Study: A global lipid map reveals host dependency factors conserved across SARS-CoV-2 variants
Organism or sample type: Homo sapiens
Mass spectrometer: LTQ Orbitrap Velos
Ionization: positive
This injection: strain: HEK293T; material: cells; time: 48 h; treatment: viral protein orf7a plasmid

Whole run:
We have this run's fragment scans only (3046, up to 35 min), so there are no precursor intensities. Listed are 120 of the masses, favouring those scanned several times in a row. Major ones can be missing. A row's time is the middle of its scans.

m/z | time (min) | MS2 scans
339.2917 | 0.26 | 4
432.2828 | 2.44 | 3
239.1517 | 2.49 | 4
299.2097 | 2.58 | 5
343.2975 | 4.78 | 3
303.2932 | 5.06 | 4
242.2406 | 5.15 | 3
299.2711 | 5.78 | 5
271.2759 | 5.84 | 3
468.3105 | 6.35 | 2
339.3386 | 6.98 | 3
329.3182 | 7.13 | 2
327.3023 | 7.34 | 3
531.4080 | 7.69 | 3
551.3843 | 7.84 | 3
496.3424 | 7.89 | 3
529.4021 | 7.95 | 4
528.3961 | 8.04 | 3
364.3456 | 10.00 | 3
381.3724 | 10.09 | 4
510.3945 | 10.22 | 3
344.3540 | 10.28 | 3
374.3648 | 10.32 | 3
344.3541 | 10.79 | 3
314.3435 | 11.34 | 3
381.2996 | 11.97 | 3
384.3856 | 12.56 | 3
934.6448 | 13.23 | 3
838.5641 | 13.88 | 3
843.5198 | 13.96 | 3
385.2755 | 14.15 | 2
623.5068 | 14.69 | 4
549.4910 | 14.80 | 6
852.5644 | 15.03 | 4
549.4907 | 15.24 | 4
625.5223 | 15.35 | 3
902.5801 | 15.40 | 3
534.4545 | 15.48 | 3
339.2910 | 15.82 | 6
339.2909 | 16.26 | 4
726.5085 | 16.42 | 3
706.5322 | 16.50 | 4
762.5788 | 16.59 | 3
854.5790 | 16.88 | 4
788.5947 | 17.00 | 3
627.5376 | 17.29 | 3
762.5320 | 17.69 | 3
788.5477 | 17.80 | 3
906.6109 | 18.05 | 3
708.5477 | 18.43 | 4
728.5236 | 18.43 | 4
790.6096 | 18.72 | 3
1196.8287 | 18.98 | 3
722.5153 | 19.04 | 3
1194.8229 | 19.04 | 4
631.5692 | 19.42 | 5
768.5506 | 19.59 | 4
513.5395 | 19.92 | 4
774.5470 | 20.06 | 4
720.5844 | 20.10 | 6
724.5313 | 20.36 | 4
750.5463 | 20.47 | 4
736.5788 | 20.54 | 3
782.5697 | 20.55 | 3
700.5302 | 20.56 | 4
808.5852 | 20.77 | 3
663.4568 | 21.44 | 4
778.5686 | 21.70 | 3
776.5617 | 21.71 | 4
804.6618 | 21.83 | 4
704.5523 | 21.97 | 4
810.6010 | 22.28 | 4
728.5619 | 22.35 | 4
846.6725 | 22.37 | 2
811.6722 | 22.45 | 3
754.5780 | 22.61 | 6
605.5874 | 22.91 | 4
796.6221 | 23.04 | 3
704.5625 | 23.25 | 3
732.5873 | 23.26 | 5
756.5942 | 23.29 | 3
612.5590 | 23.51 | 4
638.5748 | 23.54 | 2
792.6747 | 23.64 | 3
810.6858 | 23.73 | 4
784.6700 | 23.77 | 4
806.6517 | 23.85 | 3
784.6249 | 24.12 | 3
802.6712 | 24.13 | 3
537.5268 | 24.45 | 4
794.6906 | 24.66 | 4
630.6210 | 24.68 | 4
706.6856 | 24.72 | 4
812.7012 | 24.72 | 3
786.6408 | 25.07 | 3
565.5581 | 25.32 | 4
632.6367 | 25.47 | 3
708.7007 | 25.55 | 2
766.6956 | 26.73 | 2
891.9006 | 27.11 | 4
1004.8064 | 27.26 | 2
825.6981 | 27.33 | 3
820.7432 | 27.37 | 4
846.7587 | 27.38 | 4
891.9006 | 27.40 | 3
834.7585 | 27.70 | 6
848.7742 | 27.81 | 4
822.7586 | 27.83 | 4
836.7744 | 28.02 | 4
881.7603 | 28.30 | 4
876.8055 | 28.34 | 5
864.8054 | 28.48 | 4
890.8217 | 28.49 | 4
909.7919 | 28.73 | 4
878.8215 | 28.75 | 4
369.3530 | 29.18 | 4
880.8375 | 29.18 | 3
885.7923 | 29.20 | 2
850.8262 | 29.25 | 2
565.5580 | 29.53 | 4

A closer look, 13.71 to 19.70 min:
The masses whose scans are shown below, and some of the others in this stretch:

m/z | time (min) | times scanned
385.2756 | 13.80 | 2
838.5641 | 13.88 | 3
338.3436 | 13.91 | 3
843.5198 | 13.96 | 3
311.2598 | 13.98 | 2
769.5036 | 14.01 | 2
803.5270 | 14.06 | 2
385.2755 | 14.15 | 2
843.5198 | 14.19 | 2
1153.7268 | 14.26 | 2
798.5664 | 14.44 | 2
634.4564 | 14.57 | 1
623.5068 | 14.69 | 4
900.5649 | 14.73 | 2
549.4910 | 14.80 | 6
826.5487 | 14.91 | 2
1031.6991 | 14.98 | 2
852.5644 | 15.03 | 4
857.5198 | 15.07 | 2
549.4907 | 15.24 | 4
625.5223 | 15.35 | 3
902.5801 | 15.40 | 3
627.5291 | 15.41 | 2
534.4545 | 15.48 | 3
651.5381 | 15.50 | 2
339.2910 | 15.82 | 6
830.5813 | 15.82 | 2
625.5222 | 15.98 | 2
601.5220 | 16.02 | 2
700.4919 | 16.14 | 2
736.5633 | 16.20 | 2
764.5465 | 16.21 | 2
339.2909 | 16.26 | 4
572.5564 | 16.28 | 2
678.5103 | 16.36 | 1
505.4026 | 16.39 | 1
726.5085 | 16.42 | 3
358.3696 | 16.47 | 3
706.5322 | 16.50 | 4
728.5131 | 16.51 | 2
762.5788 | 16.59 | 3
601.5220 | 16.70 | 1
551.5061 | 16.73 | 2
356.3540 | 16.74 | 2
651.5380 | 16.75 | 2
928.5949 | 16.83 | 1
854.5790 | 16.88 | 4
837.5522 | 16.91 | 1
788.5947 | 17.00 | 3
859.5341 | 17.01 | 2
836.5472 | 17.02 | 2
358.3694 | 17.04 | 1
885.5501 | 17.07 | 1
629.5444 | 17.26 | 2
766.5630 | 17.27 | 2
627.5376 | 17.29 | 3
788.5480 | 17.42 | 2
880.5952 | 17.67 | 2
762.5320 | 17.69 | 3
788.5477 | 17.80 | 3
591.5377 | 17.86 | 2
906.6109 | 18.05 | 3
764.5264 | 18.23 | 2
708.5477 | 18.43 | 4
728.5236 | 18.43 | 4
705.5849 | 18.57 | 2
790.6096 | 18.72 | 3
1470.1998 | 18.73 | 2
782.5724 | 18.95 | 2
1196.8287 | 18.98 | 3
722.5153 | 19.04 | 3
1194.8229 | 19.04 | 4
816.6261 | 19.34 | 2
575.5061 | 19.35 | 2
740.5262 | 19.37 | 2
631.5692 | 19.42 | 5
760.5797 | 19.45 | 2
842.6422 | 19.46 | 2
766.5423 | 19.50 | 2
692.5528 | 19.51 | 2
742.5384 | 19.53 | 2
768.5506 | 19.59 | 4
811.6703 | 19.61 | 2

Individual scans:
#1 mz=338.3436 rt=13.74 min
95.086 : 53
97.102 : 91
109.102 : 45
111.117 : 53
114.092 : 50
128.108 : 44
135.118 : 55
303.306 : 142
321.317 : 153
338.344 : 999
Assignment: Lipid FA 22:1 amide (C22H43NO, [M+H]+), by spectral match.
Assigned peaks: 95.086 C7H11+; 97.102 C7H13+; 109.102 C8H13+; 111.117 C8H15+; 114.092 C6H12NO+; 128.108 C7H14NO+; 135.118 C10H15+; 303.306 C22H39+; 321.317 C22H41O+; 338.344 C22H44NO+ (precursor)

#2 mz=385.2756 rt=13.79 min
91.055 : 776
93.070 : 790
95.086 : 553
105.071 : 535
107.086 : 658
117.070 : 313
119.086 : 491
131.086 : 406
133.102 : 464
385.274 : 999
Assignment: Composition C25H37O3+; not identified further. Confidence 1.00.
Assigned peaks: 91.055 C7H7+; 93.070 C7H9+; 95.086 C7H11+; 105.071 C8H9+; 107.086 C8H11+; 117.070 C9H9+; 119.086 C9H11+; 131.086 C10H11+; 133.102 C10H13+; 385.274 C25H37O3+ (precursor)

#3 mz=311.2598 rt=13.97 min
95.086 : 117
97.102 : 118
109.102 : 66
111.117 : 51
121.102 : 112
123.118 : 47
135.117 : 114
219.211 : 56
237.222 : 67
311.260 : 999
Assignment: Composition C19H35O3+; not identified further. Confidence 1.00.
Assigned peaks: 95.086 C7H11+; 97.102 C7H13+; 109.102 C8H13+; 111.117 C8H15+; 121.102 C9H13+; 123.118 C9H15+; 135.117 C10H15+; 219.211 C16H27+; 237.222 C16H29O+; 311.260 C19H35O3+ (precursor)

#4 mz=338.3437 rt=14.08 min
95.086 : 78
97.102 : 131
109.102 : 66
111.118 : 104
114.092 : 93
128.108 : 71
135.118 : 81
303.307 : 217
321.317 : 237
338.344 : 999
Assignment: [M+H]+ of FA 22:1 amide, C22H43NO; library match, given at the level the spectrum supports. Compound class: fatty acid amide.
Assigned peaks: 97.102 C7H13+; 109.102 C8H13+; 111.118 C8H15+; 114.092 C6H12NO+; 128.108 C7H14NO+; 135.118 C10H15+; 303.307 C22H39+; 321.317 C22H41O+; 338.344 C22H44NO+ (precursor)

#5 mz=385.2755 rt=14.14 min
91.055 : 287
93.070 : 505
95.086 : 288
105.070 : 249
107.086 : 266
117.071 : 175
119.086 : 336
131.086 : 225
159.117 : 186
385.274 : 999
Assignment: Composition C25H37O3+; not identified further. Confidence 1.00.
Assigned peaks: 91.055 C7H7+; 93.070 C7H9+; 95.086 C7H11+; 105.070 C8H9+; 107.086 C8H11+; 117.071 C9H9+; 119.086 C9H11+; 131.086 C10H11+; 159.117 C12H15+; 385.274 C25H37O3+ (precursor)

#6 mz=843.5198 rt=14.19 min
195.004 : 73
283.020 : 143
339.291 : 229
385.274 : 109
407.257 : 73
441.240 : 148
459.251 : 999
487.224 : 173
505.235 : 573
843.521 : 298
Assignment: Ion C46H77NaO10P+, likely [M+Na]+ of C46H77O10P; structure open. Confidence 0.94. Likely class: Glycerophospholipids.
Assigned peaks: 195.004 C3H9NaO6P+; 283.020 C6H13NaO9P+; 339.291 C21H39O3+; 441.240 C21H39NaO6P+; 459.251 C21H41NaO7P+; 487.224 C25H37NaO6P+; 505.235 C25H39NaO7P+; 843.521 C46H77NaO10P+ (precursor)

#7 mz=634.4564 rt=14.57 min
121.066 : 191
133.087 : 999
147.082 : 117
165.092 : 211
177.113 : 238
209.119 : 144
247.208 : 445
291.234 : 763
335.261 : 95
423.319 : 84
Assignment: Nonoxynol-9, CCCCCCCCCc1ccc(OCCOCCOCCOCCOCCOCCOCCOCCOCCO)cc1 or a close isomer (C33H60O10, [M+NH4]+). Confidence 0.98. Likely class: Phenol ethers.
Chance of each structure for C33H60O10 [M+NH4]+: Nonoxynol-9, CCCCCCCCCc1ccc(OCCOCCOCCOCCOCCOCCOCCOCCOCCO)cc1, p=0.32; CCC(C)CC(C)(CC)c1ccc(OCCOCCOCCOCCOCCOCCOCCOCCOCCO)cc1, p=0.06; CCC(C)CCC(CC)c1ccc(OCCOCCOCCOCCOCCOCCOCCOCCOCCO)cc1, p=0.05; CCCCCCC(C)(C)c1ccc(OCCOCCOCCOCCOCCOCCOCCOCCOCCO)cc1, p=0.04; none of these, p=0.53
Assigned peaks: 121.066 C8H9O+; 133.087 C6H13O3+; 147.082 C10H11O+; 165.092 C10H13O2+; 177.113 C8H17O4+; 247.208 C17H27O+; 291.234 C19H31O2+; 335.261 C21H35O3+

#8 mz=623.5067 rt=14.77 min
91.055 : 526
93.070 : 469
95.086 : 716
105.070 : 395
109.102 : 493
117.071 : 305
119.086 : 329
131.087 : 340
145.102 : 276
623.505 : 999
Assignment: Ion C41H67O4+, likely [M+H-H2O]+ of C41H68O5; structure open. Confidence 0.96. Likely class: Glycerolipids.
Assigned peaks: 91.055 C7H7+; 93.070 C7H9+; 95.086 C7H11+; 105.070 C8H9+; 109.102 C8H13+; 117.071 C9H9+; 119.086 C9H11+; 131.087 C10H11+; 145.102 C11H13+; 623.505 C41H67O4+ (precursor)

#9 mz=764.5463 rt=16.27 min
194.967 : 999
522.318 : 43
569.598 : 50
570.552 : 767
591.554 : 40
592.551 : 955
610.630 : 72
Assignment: Tentative composition C40H79NO10P+. This scan alone may not settle the call.

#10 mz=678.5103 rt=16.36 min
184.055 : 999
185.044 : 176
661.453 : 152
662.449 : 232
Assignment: Composition C36H73NO8P+; not identified further. This scan alone may not settle the call. Much of the strong signal is not assigned to this ion.

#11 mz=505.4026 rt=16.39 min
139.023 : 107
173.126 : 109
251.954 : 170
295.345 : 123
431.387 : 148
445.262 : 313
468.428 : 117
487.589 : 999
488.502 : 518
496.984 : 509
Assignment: Tentative composition C30H53N2O4+. This scan alone may not settle the call. Much of the strong signal is not assigned to this ion.

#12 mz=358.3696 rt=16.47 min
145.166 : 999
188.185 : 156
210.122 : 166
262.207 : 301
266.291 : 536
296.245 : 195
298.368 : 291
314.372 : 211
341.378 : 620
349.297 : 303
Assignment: Tentative composition C22H48NO2+. Much of the strong signal is not assigned to this ion.

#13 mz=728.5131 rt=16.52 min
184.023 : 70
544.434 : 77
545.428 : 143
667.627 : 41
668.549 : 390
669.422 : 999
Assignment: Tentative composition C38H74NNaO8P+. What was isolated is the M+2 isotope of that ion.

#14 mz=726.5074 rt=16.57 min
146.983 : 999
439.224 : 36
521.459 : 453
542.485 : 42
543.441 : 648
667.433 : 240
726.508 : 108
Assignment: Ion C38H74NNaO8P+, likely [M+Na]+ of C38H74NO8P; structure open. Confidence 0.87. Likely class: Glycerophospholipids.
Assigned peaks: 146.983 C2H5NaO4P+; 521.459 C33H61O4+; 543.441 C33H60NaO4+; 667.433 C35H65NaO8P+; 726.508 C38H74NNaO8P+ (precursor)

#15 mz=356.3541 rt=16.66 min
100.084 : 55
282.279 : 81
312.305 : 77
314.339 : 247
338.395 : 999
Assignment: Composition C22H46NO2+; not identified further. This scan alone may not settle the call. Much of the strong signal is not assigned to this ion.

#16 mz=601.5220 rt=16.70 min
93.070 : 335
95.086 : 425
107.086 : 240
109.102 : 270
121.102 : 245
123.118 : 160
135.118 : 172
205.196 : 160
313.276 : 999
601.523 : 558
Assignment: Tentative composition C39H69O4+.
Assigned peaks: 93.070 C7H9+; 95.086 C7H11+; 107.086 C8H11+; 109.102 C8H13+; 121.102 C9H13+; 123.118 C9H15+; 135.118 C10H15+; 205.196 C15H25+; 313.276 C19H37O3+; 601.523 C39H69O4+ (precursor)

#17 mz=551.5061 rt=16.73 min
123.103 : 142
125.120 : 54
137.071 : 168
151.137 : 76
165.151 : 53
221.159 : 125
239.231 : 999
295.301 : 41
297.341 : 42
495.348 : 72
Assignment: Composition C35H67O4+; not identified further. This scan alone may not settle the call. Much of the strong signal is not assigned to this ion.

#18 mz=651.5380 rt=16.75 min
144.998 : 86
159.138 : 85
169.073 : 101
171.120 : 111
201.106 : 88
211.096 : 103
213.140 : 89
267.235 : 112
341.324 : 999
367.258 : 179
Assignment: Tentative composition C43H71O4+. This scan alone may not settle the call. Much of the strong signal is not assigned to this ion.

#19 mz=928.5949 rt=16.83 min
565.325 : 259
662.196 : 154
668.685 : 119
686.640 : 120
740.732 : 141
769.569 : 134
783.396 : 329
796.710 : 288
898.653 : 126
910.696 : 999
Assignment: Tentative composition C49H87NO13P+.

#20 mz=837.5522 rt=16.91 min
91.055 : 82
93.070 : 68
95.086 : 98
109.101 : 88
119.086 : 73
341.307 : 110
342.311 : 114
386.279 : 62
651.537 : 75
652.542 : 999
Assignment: Composition C46H79NO10P+; not identified further. What was isolated is the M+1 isotope of that ion.

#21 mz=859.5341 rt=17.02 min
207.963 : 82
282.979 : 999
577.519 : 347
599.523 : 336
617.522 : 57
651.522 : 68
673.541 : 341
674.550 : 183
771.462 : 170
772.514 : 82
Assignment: Probably PI 34:1, C43H81O13P, as [M+Na]+. This scan alone may not settle the call. Confidence 0.75.
Assigned peaks: 577.519 C35H70NaO4+

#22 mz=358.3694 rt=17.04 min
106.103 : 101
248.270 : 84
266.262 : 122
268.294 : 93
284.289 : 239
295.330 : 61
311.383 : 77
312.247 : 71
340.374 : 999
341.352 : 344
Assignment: Tentative composition C22H48NO2+. Much of the strong signal is not assigned to this ion.

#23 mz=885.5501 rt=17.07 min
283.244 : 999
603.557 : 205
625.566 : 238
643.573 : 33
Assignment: Probably PI 36:2, C45H83O13P, as [M+Na]+. This scan alone may not settle the call. Confidence 0.72.
Assigned peaks: 283.244 C21H31+

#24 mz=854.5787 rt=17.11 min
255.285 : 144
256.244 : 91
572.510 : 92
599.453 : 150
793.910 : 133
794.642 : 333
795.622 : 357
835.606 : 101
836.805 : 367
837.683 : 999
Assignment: Tentative composition C43H85NO13P+. This scan alone may not settle the call. Much of the strong signal is not assigned to this ion.

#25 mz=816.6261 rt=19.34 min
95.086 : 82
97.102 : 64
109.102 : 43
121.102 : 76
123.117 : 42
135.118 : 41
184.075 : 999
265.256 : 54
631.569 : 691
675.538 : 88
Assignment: Small ions: 121.102 C9H13+, 97.102 C7H13+, 95.086 C7H11+.

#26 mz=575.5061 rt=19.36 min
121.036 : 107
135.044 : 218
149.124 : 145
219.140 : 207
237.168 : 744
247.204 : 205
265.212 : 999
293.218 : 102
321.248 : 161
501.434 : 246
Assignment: Tentative composition C37H67O4+. Much of the strong signal is not assigned to this ion.

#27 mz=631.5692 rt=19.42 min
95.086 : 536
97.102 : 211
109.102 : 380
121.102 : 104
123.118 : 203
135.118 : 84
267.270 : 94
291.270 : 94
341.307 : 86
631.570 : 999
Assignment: Ion C41H75O4+, likely [M+H-H2O]+ of C41H76O5; structure open. Confidence 0.90. Likely class: Glycerolipids.
Assigned peaks: 95.086 C7H11+; 97.102 C7H13+; 109.102 C8H13+; 121.102 C9H13+; 123.118 C9H15+; 135.118 C10H15+; 267.270 C18H35O+; 291.270 C20H35O+; 341.307 C21H41O3+; 631.570 C41H75O4+ (precursor)

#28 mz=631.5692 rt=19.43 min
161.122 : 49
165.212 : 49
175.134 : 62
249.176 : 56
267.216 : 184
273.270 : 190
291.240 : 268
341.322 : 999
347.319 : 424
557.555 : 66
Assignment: Tentative composition C41H75O4+. Much of the strong signal is not assigned to this ion.

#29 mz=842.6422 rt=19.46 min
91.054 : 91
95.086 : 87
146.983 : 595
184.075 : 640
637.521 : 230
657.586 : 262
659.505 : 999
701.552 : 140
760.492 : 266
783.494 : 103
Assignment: Small ions: 95.086 C7H11+, 91.054 C7H7+.

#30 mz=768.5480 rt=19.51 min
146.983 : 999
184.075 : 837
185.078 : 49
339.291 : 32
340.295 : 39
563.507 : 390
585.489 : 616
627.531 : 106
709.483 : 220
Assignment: Composition C43H77NO8P+; not identified further. What was isolated is the M+2 isotope of that ion. Confidence 0.90.

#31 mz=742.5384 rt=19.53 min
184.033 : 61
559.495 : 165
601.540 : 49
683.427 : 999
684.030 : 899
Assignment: Tentative composition C39H78NNaO8P+. This scan alone may not settle the call. Much of the strong signal is not assigned to this ion.

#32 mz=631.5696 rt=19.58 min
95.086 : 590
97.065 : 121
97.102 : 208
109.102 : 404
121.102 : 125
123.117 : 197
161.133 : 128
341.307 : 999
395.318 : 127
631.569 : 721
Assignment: Ion C41H75O4+, likely [M+H-H2O]+ of C41H76O5; structure open. Confidence 0.91. Likely class: Glycerolipids.
Assigned peaks: 95.086 C7H11+; 97.065 C6H9O+; 97.102 C7H13+; 109.102 C8H13+; 121.102 C9H13+; 123.117 C9H15+; 161.133 C12H17+; 341.307 C21H41O3+; 395.318 C24H43O4+; 631.569 C41H75O4+ (precursor)

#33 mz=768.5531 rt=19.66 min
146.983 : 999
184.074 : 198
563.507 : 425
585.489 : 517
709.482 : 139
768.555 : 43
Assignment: Ion C41H80NNaO8P+, likely [M+Na]+ of C41H80NO8P; structure open. Confidence 0.74.
Assigned peaks: 146.983 C2H5NaO4P+; 563.507 C36H67O4+; 709.482 C38H71NaO8P+; 768.555 C41H80NNaO8P+ (precursor)

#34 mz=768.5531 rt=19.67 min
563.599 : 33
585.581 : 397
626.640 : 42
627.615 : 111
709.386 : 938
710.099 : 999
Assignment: Tentative composition C41H80NNaO8P+. This scan alone may not settle the call. Much of the strong signal is not assigned to this ion.

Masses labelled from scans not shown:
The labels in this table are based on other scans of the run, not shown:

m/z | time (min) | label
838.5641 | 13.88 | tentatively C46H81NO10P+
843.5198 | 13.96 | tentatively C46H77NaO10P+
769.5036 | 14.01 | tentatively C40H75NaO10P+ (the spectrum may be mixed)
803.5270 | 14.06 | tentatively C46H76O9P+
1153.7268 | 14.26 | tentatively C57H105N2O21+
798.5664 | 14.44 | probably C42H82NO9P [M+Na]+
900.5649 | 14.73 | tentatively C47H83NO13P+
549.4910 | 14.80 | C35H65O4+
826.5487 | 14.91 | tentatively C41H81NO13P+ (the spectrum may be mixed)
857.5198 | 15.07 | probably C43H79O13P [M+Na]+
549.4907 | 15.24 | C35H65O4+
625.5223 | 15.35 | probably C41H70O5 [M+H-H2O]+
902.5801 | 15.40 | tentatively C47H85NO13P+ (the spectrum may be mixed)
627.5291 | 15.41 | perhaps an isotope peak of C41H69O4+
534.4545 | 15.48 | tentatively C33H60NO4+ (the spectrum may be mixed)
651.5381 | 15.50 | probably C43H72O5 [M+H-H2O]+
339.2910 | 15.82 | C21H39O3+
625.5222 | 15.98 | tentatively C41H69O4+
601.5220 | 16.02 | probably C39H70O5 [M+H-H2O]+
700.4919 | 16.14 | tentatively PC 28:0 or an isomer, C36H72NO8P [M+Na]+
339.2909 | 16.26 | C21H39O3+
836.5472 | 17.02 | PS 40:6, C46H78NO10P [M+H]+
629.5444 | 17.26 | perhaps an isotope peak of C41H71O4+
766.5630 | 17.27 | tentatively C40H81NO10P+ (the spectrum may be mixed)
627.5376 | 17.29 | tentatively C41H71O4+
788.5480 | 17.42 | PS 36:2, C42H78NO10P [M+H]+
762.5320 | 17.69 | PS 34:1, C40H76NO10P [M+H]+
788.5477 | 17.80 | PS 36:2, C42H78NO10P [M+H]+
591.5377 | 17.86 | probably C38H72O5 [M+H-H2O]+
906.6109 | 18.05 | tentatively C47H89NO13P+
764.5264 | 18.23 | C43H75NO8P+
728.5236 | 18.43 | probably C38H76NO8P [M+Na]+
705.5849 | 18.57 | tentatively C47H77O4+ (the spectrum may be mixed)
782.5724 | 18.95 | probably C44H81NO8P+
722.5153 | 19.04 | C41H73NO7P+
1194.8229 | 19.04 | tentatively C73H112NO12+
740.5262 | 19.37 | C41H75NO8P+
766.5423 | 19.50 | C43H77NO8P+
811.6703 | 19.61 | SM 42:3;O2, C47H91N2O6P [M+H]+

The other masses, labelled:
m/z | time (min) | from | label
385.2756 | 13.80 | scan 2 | C25H37O3+
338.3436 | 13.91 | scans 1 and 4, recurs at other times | putatively FA 22:1 amide, C22H43NO [M+H]+, usually a lab contaminant (perhaps background, or a peak's tail)
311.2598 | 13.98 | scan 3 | C19H35O3+
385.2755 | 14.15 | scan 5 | C25H37O3+
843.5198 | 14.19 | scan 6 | probably C46H77O10P [M+Na]+
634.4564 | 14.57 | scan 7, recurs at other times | Nonoxynol-9 or an isomer, C33H60O10 [M+NH4]+, usually a lab contaminant (perhaps background, or a peak's tail)
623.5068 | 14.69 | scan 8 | probably C41H68O5 [M+H-H2O]+
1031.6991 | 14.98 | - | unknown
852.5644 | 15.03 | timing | probably [M+NH4]+ of the molecule that gives 857.5198 (C43H79O13P)
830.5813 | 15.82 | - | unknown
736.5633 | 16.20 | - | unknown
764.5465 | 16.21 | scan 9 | tentatively C40H79NO10P+
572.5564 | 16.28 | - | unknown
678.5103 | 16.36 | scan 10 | probably C36H73NO8P+ (the spectrum may be mixed)
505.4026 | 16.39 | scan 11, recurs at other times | tentatively C30H53N2O4+ (the spectrum may be mixed) (perhaps background, or a peak's tail)
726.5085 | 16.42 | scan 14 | probably C38H74NO8P [M+Na]+
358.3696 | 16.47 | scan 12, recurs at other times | tentatively C22H48NO2+ (the spectrum may be mixed) (perhaps background, or a peak's tail)
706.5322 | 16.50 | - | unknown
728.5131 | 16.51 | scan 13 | perhaps an isotope peak of C38H74NNaO8P+
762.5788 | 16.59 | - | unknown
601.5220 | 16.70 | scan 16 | tentatively C39H69O4+
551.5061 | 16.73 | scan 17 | probably C35H67O4+ (the spectrum may be mixed)
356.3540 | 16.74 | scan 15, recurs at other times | probably C22H46NO2+ (the spectrum may be mixed) (perhaps background, or a peak's tail)
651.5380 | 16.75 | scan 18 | tentatively C43H71O4+ (the spectrum may be mixed)
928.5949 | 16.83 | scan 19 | tentatively C49H87NO13P+
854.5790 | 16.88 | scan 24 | tentatively C43H85NO13P+ (the spectrum may be mixed)
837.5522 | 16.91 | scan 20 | perhaps an isotope peak of C46H79NO10P+
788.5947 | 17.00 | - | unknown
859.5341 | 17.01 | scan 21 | likely PI 34:1, C43H81O13P [M+Na]+
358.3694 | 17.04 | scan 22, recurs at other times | tentatively C22H48NO2+ (the spectrum may be mixed) (perhaps background, or a peak's tail)
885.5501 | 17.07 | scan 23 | likely PI 36:2, C45H83O13P [M+Na]+
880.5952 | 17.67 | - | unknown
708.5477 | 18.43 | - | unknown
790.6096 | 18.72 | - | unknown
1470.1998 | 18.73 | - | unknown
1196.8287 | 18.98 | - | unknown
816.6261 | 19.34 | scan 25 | unknown
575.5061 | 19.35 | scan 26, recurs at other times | tentatively C37H67O4+ (the spectrum may be mixed) (perhaps background, or a peak's tail)
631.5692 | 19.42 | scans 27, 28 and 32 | probably C41H76O5 [M+H-H2O]+
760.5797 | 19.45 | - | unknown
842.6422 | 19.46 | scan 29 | unknown
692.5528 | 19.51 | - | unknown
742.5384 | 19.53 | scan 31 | tentatively C39H78NNaO8P+ (the spectrum may be mixed)
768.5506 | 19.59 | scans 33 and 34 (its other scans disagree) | probably C41H80NO8P [M+Na]+

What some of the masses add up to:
- At 15.07 min, 2 masses probably come from one molecule, C43H79O13P: 857.5198 [M+Na]+ and 852.5644 [M+NH4]+.